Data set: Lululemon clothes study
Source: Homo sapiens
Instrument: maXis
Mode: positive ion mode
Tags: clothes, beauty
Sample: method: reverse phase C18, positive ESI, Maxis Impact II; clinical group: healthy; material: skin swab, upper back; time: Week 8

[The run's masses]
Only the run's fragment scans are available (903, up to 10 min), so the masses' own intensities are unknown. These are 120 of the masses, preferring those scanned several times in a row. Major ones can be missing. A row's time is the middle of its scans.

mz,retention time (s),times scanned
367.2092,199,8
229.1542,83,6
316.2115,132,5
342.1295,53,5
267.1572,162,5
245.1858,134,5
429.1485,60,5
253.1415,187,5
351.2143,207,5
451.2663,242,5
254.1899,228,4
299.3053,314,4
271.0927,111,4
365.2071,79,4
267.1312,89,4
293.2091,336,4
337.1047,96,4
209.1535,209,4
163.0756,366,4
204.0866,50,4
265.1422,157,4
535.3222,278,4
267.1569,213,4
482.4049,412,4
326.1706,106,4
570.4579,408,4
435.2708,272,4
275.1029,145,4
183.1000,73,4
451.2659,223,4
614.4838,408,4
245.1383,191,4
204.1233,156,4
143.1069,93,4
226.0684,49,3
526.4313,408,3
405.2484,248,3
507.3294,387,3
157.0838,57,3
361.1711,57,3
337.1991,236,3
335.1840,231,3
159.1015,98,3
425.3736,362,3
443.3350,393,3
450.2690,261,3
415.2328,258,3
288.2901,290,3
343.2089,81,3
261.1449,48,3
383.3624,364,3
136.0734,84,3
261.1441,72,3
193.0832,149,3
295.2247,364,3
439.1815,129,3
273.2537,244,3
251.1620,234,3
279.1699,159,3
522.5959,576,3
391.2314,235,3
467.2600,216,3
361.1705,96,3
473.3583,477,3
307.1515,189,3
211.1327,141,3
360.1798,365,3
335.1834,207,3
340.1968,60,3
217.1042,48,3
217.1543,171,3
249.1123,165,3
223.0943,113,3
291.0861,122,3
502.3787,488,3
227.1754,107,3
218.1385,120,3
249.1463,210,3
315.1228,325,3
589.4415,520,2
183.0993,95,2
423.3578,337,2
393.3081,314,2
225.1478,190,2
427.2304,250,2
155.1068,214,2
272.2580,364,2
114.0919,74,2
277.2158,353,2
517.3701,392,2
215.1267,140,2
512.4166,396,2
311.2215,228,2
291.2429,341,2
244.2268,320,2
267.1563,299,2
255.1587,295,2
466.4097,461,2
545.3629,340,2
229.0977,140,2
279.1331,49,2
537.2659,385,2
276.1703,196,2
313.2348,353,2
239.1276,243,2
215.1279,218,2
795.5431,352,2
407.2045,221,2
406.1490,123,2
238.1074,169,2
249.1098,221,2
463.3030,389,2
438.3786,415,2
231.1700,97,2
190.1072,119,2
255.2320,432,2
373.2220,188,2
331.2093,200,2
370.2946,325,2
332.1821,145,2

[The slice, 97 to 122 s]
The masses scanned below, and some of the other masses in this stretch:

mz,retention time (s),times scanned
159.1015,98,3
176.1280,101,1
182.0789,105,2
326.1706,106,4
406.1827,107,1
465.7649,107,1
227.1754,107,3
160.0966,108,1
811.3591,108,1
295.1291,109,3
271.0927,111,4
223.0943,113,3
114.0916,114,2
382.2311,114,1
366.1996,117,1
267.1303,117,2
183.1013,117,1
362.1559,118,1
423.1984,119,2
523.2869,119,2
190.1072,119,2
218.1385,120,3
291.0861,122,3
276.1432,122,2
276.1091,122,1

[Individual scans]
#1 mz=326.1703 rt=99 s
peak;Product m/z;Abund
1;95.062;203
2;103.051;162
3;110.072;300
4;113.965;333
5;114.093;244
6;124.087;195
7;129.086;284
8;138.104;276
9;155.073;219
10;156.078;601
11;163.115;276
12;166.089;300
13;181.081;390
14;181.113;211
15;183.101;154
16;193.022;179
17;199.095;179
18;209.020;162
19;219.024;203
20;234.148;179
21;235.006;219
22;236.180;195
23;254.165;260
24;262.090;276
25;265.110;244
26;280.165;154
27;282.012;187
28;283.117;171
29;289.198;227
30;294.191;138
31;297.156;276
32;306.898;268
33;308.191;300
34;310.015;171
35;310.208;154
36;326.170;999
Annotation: Neutral losses: CH2O2 to 280.165. Low-mass fragments fit 95.062 C5H7N2+. No confident formula. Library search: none.

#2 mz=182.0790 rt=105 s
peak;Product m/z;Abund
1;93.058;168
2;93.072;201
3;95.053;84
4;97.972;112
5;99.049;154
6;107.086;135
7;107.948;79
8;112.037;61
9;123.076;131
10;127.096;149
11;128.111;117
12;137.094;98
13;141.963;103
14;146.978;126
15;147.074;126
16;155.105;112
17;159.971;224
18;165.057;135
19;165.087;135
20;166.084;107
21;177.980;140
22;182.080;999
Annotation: Ion formula C7H13NNaO3+; adduct and structure open. Another ion of the same compound would help confirm this.

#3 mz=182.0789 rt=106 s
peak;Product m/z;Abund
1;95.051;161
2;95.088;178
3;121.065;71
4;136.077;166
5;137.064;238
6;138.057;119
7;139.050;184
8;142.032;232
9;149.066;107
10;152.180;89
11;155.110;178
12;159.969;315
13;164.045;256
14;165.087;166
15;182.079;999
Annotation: Ion formula C7H13NNaO3+; adduct and structure open. Another ion of the same compound would help confirm this.

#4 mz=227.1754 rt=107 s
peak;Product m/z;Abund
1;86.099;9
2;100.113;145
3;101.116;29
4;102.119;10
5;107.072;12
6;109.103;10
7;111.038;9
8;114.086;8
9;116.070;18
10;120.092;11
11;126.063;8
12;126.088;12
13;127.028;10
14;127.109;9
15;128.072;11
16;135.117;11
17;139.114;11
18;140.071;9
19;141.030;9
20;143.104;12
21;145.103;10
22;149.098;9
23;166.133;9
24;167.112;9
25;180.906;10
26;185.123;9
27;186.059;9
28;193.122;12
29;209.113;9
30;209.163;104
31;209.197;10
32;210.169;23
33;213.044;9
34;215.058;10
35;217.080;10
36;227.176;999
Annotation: Best ion formula, uncertain: C12H23N2O2+. Confidence 0.54.
Annotated peaks:
- 100.113: C6H14N+
- 109.103: C8H13+
- 116.070: C5H10NO2+
- 128.072: C6H10NO2+
- 135.117: C10H15+
- 139.114: C9H15O+
- 140.071: C7H10NO2+
- 145.103: C11H13+
- 149.098: C10H13O+
- 209.163: C12H21N2O+
- 227.176: C12H23N2O2+ precursor

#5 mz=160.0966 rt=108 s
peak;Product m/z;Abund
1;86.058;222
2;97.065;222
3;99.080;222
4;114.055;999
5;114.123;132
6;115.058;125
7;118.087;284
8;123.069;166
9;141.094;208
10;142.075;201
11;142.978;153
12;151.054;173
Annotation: Likely formula C7H13NO3 ([M+H]+, ion C7H14NO3+). Confidence 0.84.
Annotated peaks:
- 97.065: C6H9O+
- 99.080: C6H11O+
- 114.055: C5H8NO2+
- 118.087: C5H12NO2+

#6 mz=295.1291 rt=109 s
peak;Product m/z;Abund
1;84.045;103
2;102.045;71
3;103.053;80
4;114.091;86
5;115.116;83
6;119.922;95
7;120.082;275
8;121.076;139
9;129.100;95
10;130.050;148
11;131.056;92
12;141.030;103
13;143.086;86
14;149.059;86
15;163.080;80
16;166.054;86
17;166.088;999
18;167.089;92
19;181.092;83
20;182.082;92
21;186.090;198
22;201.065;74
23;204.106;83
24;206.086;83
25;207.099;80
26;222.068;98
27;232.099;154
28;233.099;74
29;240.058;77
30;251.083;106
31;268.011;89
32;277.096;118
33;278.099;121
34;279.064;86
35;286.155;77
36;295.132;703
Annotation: Tentatively Glutamylphenylalanine, NC(CCC(=O)NC(Cc1ccccc1)C(=O)O)C(=O)O (C14H18N2O5, [M+H]+). Confidence 0.62. Likely class: Carboxylic acids and derivatives.
Chance of each structure for C14H18N2O5 [M+H]+:
- Glutamylphenylalanine, NC(CCC(=O)NC(Cc1ccccc1)C(=O)O)C(=O)O 0.62
- something else 0.38
Annotated peaks:
- 84.045: C4H6NO+
- 103.053: C8H7+
- 114.091: C6H12NO+
- 120.082: C8H10N+
- 121.076: C7H9N2+
- 130.050: C5H8NO3+
- 141.030: C5H5N2O3+
- 143.086: C11H11+
- 149.059: C9H9O2+
- 166.088: C9H12NO2+
- 182.082: C9H12NO3+
- 186.090: C12H12NO+
- 201.065: C11H9N2O2+
- 207.099: C7H15N2O5+
- 232.099: C13H14NO3+
- 295.132: C14H19N2O5+ precursor

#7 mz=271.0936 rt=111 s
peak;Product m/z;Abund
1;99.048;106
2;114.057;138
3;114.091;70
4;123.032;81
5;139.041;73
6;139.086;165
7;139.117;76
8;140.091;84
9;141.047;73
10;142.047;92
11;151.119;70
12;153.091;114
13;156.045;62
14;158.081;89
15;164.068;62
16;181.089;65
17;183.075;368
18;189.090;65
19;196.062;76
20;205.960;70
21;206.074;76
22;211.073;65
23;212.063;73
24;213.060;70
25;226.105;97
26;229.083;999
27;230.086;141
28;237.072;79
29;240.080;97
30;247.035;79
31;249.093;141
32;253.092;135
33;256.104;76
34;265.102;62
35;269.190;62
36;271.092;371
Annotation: Likely formula C11H14N2O6 ([M+H]+, ion C11H15N2O6+). This scan alone may not settle the call. Confidence 0.74.
Annotated peaks:
- 114.091: C6H12NO+
- 139.086: C7H11N2O+
- 153.091: C9H13O2+
- 156.045: C10H6NO+
- 158.081: C7H12NO3+
- 183.075: C8H11N2O3+
- 196.062: C9H10NO4+
- 211.073: C9H11N2O4+
- 229.083: C9H13N2O5+
- 271.092: C11H15N2O6+ precursor

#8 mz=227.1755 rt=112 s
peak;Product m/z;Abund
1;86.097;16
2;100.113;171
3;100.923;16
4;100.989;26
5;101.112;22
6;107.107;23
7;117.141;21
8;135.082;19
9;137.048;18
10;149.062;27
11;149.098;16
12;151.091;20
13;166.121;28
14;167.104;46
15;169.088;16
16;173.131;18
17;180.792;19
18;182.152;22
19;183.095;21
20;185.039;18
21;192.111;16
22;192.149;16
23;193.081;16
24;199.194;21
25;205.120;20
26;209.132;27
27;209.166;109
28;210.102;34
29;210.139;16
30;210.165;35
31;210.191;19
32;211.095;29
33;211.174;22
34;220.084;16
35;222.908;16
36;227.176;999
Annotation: Best ion formula, uncertain: C12H23N2O2+.

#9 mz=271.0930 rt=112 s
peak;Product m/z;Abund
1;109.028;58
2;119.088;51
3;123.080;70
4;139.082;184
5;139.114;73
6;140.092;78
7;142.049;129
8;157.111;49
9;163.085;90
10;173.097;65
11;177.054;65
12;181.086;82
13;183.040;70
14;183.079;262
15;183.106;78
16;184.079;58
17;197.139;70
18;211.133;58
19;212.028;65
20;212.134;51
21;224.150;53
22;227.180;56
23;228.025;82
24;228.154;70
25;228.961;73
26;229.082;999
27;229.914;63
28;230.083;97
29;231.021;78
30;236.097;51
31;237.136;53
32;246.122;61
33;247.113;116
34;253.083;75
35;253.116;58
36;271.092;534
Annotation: Likely formula C11H14N2O6 ([M+H]+, ion C11H15N2O6+). Confidence 0.81. Likely class: Carboxylic acids and derivatives. This scan alone may not settle the call.
Annotated peaks:
- 109.028: C6H5O2+
- 123.080: C8H11O+
- 142.049: C6H8NO3+
- 177.054: C10H9O3+
- 181.086: C10H13O3+
- 183.040: C7H7N2O4+
- 229.082: C9H13N2O5+
- 253.083: C11H13N2O5+
- 271.092: C11H15N2O6+ precursor

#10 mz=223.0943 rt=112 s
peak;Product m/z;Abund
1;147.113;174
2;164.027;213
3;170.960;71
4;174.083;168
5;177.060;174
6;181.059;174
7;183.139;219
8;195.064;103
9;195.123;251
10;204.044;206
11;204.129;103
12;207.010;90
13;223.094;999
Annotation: Best ion formula, uncertain: C10H16NaO4+. This scan alone may not settle the call.

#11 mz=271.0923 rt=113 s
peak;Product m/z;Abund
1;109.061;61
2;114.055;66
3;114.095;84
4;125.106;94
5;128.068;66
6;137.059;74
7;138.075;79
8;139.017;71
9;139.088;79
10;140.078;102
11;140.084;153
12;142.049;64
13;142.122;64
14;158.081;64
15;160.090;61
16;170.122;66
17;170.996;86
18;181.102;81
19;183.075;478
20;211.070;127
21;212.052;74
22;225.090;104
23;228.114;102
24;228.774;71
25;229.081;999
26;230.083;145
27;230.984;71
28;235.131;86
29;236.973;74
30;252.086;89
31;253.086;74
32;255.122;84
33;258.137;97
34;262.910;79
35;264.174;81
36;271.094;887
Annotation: Best ion formula, uncertain: C11H15N2O6+. Confidence 0.60.
Annotated peaks:
- 109.061: C2H9N2O3+
- 114.055: C5H8NO2+
- 125.106: C7H13N2+
- 137.059: C8H9O2+
- 139.088: C7H11N2O+
- 142.049: C6H8NO3+
- 158.081: C7H12NO3+
- 183.075: C8H11N2O3+
- 211.070: C9H11N2O4+
- 229.081: C9H13N2O5+
- 271.094: C11H15N2O6+ precursor

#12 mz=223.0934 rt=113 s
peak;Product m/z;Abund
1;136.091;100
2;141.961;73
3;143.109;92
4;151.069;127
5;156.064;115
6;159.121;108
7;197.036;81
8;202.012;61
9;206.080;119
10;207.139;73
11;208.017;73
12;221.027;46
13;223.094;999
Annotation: Best ion formula, uncertain: C10H16NaO4+. This scan alone may not settle the call.

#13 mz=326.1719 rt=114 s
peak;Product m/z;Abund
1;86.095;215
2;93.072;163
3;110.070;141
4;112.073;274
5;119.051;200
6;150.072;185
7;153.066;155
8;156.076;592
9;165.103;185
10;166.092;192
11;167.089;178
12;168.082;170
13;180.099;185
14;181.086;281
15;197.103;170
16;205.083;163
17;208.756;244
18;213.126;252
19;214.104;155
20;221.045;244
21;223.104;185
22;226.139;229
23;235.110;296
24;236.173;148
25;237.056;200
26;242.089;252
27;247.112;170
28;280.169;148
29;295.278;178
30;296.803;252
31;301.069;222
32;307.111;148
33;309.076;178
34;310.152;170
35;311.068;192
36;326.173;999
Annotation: Neutral losses: CH2O2 to 280.169, C3H9NO2 to 235.110. Low-mass fragments fit 93.072 C7H9+, 86.095 C5H12N+. Commonly read as 86.095 (leucine or isoleucine immonium), though other structures fit. Candidate ion formulas, none certain: C15H24N3O5+ 0.18. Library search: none.

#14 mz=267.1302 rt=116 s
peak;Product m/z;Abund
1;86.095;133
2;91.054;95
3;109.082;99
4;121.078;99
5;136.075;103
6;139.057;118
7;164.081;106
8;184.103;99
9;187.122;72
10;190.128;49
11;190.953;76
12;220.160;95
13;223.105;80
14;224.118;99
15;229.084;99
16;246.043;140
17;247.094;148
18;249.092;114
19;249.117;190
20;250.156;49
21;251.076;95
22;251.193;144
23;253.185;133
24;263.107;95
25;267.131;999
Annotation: Best ion formula, uncertain: C13H19N2O4+. This spectrum alone may not be enough to confirm it.

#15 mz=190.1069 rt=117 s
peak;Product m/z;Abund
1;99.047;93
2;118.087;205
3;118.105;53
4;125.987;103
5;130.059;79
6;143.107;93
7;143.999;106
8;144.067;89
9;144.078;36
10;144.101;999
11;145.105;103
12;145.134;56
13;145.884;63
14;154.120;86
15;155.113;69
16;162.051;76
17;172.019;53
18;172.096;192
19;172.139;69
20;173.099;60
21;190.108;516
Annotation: Ion formula C8H16NO4+; adduct and structure open. This scan alone may not settle the call. Confidence 0.97.
Annotated peaks:
- 118.087: C5H12NO2+
- 144.067: C6H10NO3+
- 144.101: C7H14NO2+
- 172.096: C8H14NO3+
- 190.108: C8H16NO4+ precursor

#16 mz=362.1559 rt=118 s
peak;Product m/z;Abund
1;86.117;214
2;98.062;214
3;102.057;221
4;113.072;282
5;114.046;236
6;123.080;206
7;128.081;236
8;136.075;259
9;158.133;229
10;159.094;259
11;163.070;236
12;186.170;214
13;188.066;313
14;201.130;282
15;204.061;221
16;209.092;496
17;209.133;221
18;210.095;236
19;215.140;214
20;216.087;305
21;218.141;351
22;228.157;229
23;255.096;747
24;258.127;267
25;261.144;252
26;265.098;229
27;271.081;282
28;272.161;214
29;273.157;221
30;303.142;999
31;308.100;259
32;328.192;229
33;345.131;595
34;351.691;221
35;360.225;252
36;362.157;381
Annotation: Neutral losses: NH3 to 345.131. Low-mass fragments fit 113.072 C5H9N2O+, 102.057 C4H8NO2+, 98.062 C5H8NO+. No confident formula. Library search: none.

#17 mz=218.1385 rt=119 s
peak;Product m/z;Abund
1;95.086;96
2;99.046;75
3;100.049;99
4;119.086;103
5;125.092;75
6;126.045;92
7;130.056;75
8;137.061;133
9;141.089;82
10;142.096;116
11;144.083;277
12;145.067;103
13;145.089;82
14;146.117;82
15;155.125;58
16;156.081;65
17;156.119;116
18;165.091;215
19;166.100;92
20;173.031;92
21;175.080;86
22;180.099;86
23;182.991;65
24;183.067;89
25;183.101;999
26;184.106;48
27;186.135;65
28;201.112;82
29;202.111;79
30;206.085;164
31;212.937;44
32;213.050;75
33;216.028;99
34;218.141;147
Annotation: Best ion formula, uncertain: C10H20NO4+. Confidence 0.85.
Annotated peaks:
- 95.086: C7H11+
- 119.086: C9H11+
- 137.061: C8H9O2+
- 146.117: C7H16NO2+
- 165.091: C10H13O2+
- 183.101: C10H15O3+
- 201.112: C10H17O4+
- 218.141: C10H20NO4+ precursor

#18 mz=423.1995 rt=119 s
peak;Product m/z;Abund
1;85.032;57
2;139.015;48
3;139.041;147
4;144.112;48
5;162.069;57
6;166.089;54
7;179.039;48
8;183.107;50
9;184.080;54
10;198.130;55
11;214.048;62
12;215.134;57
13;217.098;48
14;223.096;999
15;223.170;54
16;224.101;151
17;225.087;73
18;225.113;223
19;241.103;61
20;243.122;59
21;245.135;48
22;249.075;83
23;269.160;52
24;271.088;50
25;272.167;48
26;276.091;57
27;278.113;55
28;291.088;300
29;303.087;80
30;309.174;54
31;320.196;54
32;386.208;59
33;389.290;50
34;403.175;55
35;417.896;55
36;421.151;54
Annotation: Best ion formula, uncertain: C20H32NaO8+. This scan alone may not settle the call. Confidence 0.84.
Annotated peaks:
- 223.170: C14H23O2+
- 225.113: C12H17O4+
- 241.103: C10H18NaO5+
- 245.135: C10H22NaO5+
- 249.075: C11H14NaO5+
- 269.160: C11H25O7+

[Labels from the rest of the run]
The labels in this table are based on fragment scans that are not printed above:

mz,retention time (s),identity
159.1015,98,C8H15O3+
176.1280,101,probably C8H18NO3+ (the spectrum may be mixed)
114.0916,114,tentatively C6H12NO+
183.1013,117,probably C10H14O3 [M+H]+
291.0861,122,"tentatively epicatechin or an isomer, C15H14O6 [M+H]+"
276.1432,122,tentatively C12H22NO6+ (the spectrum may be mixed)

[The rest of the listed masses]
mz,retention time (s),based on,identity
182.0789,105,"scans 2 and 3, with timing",probably [M+Na]+ of the molecule that gives 160.0966 (C7H13NO3)
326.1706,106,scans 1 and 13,unknown
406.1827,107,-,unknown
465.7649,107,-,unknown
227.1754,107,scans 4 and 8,tentatively C12H23N2O2+
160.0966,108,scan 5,probably C7H13NO3 [M+H]+
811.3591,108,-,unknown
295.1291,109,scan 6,"tentatively Glutamylphenylalanine, C14H18N2O5 [M+H]+"
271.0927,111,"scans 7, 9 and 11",probably C11H14N2O6 [M+H]+
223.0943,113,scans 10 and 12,tentatively C10H16NaO4+
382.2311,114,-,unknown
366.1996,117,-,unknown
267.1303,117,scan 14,tentatively C13H19N2O4+
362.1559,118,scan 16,unknown
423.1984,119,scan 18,tentatively C20H32NaO8+
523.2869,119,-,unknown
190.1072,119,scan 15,probably C8H16NO4+
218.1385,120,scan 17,tentatively C10H20NO4+
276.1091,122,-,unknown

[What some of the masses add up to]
- At 108 s, 2 masses probably come from one molecule, C7H13NO3: 160.0966 [M+H]+ and 182.0789 [M+Na]+.